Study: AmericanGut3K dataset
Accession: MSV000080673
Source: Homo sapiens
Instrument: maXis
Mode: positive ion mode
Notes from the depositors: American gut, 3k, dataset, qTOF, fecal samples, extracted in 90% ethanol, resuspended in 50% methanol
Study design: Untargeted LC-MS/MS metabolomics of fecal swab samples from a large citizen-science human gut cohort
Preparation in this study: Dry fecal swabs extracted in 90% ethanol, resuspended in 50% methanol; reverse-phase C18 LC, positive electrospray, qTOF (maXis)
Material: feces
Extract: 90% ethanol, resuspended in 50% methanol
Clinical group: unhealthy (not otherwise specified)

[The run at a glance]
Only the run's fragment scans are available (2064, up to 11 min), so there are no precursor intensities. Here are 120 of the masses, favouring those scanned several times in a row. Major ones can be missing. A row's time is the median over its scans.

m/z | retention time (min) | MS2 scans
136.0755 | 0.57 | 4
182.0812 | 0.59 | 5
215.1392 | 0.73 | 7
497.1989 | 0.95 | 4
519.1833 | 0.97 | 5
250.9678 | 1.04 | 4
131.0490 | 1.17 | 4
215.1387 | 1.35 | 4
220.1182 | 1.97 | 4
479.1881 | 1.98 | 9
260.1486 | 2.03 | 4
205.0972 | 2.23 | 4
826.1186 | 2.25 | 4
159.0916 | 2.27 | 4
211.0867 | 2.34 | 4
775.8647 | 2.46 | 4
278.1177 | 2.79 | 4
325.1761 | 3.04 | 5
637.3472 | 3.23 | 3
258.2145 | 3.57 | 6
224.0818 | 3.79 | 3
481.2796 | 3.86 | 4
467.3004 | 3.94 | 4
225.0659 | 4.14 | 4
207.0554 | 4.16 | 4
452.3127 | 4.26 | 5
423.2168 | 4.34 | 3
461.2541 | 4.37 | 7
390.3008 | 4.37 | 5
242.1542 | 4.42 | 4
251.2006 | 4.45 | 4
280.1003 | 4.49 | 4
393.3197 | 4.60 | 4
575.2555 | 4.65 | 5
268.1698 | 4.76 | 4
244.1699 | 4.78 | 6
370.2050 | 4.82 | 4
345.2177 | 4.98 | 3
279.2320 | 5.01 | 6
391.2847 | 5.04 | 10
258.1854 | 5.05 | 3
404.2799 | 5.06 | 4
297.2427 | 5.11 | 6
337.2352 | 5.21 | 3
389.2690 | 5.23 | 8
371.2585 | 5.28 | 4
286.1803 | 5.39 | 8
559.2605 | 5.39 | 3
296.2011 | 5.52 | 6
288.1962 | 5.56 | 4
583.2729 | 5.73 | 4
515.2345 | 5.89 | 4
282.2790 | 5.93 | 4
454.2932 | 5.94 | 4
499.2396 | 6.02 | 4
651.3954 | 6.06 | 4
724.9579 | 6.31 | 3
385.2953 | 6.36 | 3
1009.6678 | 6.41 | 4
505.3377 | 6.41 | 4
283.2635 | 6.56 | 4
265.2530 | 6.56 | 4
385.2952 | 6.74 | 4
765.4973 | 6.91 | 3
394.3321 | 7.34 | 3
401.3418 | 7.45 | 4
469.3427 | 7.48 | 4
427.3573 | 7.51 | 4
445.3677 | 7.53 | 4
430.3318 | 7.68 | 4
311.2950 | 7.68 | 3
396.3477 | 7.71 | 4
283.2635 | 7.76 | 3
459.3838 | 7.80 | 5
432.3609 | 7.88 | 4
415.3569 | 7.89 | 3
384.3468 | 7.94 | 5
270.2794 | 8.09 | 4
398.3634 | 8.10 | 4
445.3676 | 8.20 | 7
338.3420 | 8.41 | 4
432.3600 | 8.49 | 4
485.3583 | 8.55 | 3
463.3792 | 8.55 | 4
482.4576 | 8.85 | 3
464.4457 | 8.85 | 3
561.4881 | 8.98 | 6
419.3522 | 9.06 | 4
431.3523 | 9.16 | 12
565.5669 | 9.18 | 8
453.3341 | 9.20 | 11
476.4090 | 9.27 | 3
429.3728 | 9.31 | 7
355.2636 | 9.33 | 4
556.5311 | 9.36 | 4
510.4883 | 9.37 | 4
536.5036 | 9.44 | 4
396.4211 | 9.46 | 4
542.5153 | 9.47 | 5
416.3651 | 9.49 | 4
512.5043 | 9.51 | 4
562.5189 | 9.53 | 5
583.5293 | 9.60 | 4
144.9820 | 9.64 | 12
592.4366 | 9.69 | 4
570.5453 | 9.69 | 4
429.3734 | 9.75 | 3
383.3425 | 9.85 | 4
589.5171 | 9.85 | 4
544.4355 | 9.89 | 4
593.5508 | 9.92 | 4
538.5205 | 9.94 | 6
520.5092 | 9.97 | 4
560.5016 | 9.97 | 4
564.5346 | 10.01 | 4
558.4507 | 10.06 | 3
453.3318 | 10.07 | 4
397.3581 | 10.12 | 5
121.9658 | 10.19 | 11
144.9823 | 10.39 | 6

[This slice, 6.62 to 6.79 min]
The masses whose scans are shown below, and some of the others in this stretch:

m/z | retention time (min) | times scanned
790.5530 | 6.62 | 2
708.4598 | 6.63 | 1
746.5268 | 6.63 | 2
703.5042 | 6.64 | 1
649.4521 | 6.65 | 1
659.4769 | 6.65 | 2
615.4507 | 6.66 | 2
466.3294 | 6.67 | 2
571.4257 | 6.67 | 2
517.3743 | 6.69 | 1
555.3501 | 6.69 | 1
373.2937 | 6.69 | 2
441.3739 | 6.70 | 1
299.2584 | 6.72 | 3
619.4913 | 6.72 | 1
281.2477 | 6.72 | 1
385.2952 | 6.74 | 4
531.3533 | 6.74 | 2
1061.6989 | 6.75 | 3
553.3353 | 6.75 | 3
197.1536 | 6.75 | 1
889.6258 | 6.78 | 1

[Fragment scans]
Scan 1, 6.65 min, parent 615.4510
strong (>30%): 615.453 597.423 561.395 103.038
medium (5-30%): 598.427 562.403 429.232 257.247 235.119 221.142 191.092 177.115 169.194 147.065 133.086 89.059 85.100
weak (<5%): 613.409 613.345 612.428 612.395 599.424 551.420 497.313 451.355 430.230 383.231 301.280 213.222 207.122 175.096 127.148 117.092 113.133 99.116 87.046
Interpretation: Fragments with one fitting formula: 147.065 C6H11O4+, 133.086 C6H13O3+, 113.133 C8H17+, 103.038 C4H7O3+, 89.059 C4H9O2+.

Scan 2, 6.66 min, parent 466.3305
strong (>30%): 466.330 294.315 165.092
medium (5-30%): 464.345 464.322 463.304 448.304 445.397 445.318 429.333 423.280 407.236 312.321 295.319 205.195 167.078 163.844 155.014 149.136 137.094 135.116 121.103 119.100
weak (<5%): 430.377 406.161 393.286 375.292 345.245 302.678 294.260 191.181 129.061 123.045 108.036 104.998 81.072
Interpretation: Ion formula C23H49NO6P+; adduct and structure open. This scan alone may not settle the call.

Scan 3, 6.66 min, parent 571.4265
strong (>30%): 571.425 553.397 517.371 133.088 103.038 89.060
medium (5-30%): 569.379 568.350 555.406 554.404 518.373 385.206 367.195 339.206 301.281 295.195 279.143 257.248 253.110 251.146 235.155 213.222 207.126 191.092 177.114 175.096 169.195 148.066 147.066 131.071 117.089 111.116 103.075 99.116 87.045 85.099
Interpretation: Fragments with one fitting formula: 169.195 C12H25+, 147.066 C7H7N4+, 131.071 C6H11O3+, 103.075 C5H11O2+, 89.060 C4H9O2+.

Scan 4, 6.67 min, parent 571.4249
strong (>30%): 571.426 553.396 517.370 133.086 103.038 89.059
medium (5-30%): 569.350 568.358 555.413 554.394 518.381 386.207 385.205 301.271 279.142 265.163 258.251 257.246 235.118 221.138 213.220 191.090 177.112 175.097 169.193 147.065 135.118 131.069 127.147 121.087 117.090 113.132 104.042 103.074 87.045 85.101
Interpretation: Fragments with one fitting formula: 133.086 C6H13O3+, 117.090 C6H13O2+, 85.101 C6H13+.

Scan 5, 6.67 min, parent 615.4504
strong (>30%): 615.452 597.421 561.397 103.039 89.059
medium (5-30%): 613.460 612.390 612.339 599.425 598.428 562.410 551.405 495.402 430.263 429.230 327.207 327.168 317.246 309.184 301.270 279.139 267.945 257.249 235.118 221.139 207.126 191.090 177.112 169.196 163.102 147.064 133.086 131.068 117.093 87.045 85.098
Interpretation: Fragments with one fitting formula: 103.039 C4H7O3+, 89.059 C4H9O2+.

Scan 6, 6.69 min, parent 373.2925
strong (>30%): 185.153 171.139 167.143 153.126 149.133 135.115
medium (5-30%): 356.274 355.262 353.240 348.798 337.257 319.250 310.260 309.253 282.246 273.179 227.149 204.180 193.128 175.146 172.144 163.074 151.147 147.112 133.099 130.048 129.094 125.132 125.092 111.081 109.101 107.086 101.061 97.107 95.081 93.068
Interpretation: Fragments with one fitting formula: 167.143 C11H19O+, 147.112 C6H15N2O2+, 125.132 C9H17+, 109.101 C8H13+.

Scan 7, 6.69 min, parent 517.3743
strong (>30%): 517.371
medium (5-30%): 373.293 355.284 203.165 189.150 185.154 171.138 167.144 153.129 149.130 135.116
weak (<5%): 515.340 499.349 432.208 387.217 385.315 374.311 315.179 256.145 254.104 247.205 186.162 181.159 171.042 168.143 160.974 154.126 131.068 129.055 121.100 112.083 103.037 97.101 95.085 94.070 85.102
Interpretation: Best ion formula, uncertain: C28H53O8+. Likely class: Fatty Acyls.
Chance of each structure for C28H52O8 [M+H]+: CCCCCCCC(CC(=O)OC)OC(=O)CC(CCCCCCC)OC1CC(C)C(O)C(O)C1O 14%; something else 86%

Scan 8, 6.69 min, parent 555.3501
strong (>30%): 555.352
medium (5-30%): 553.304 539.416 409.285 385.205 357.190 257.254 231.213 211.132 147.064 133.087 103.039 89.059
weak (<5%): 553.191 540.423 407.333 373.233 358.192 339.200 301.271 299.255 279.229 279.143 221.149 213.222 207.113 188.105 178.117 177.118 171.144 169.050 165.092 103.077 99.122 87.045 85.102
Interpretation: Ion formula C28H52NaO9+; adduct and structure open. This scan alone may not settle the call.

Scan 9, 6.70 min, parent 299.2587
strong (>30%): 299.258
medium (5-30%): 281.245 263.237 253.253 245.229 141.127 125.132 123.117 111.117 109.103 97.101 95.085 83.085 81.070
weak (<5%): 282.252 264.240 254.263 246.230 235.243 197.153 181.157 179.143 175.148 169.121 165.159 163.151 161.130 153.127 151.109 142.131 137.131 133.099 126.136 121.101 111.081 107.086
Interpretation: Ion C18H35O3+, likely [M+H]+ of C18H34O3; structure open.
Chance of each structure for C18H34O3 [M+H]+: 10-Oxooctadecanoic acid, CCCCCCCCC(=O)CCCCCCCCC(=O)O 26%; FA 18:1+1O, CCCCCCCCC1OC1CCCCCCCC(=O)O 5%; something else 69%

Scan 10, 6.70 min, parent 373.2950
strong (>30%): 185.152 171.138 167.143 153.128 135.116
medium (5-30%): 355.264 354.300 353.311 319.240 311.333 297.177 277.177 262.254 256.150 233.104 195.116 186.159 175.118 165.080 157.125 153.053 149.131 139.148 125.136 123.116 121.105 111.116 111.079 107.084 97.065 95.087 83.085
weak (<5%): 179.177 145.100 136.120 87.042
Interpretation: Ion formula C21H41O5+; adduct and structure open. Likely class: Fatty Acyls.

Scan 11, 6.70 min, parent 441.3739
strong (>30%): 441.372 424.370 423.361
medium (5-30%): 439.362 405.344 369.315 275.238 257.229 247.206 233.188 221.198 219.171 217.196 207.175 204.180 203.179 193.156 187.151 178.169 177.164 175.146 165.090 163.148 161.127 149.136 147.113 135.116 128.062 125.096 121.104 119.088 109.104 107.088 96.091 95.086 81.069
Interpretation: Ion formula C30H49O2+; adduct and structure open.

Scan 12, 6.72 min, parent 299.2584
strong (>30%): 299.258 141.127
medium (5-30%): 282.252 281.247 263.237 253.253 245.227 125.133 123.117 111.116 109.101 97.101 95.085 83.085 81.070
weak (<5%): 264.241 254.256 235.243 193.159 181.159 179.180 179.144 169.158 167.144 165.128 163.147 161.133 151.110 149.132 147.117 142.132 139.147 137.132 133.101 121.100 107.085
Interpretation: Ion C18H35O3+, likely [M+H]+ of C18H34O3; structure open. Likely class: Fatty Acyls.
Chance of each structure for C18H34O3 [M+H]+: 10-Oxooctadecanoic acid, CCCCCCCCC(=O)CCCCCCCCC(=O)O 26%; FA 18:1+1O, CCCCCCCCC1OC1CCCCCCCC(=O)O 5%; something else 69%

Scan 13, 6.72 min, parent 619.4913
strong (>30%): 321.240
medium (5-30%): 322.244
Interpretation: Comes out with scan 9, and together they fit one molecule, C18H34O3, as [M+H]+ there and [2M+Na]+ here. The ion is then C36H68NaO6+.

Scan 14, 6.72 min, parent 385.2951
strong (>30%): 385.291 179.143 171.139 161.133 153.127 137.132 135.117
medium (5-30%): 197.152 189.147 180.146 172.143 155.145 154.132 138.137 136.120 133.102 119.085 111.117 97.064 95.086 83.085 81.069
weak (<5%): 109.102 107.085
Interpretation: Best ion formula, uncertain: C22H41O5+.

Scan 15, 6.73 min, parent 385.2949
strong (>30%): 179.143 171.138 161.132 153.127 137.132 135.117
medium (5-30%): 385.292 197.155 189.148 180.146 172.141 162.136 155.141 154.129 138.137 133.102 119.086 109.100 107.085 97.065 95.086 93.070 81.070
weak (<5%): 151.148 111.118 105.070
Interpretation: Best ion formula, uncertain: C22H41O5+.

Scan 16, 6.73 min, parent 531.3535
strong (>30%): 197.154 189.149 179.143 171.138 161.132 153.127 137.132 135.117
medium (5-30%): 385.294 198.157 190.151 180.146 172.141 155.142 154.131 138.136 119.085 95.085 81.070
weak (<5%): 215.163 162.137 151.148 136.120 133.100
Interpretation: Ion C28H51O9+, likely [M+H]+ of C28H50O9; structure open.

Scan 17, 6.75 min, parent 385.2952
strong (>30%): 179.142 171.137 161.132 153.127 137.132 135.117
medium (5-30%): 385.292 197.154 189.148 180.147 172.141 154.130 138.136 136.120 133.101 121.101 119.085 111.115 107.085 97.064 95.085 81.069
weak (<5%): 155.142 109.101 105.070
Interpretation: Best ion formula, uncertain: C22H41O5+.

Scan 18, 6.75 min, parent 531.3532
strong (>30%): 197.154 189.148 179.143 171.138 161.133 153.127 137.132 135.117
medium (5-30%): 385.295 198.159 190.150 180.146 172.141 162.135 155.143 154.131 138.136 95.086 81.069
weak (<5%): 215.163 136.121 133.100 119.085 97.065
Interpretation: Ion C28H51O9+, likely [M+H]+ of C28H50O9; structure open. Likely class: Fatty Acyls.

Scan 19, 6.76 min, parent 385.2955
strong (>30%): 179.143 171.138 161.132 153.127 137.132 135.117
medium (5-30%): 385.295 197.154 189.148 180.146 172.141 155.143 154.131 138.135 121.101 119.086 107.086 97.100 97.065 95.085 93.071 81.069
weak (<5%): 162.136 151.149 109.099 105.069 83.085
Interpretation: Best ion formula, uncertain: C22H41O5+.

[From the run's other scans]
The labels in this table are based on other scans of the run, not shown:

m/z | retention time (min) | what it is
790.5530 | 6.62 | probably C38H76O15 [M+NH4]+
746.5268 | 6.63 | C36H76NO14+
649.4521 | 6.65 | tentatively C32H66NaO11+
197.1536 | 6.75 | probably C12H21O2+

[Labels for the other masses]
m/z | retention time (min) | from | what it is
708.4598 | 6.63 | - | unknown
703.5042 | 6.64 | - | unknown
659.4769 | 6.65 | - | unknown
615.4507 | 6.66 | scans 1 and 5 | unknown
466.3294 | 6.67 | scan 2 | probably C23H49NO6P+
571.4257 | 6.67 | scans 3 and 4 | unknown
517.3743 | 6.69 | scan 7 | tentatively C28H53O8+
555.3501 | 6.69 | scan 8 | probably C28H52NaO9+
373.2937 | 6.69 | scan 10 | C21H41O5+
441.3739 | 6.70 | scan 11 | probably C30H49O2+
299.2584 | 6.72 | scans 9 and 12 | probably C18H34O3 [M+H]+
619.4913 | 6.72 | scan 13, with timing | probably [2M+Na]+ of the molecule that gives 299.2584 (C18H34O3)
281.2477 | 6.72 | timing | probably [M+H-H2O]+ of the molecule that gives 299.2584 (C18H34O3)
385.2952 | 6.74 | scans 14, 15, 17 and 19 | tentatively C22H41O5+
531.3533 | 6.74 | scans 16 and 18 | probably C28H50O9 [M+H]+
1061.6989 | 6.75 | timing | probably [2M+H]+ of the molecule that gives 531.3533 (C28H50O9)
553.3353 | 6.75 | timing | probably [M+Na]+ of the molecule that gives 531.3533 (C28H50O9)
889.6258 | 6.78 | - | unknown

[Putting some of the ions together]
- At 6.72 min, 3 masses probably come from one molecule, C18H34O3: 299.2584 [M+H]+, 281.2477 [M+H-H2O]+ and 619.4913 [2M+Na]+.
- At 6.74 min, 3 masses probably come from one molecule, C28H50O9: 531.3533 [M+H]+, 553.3353 [M+Na]+ and 1061.6989 [2M+H]+.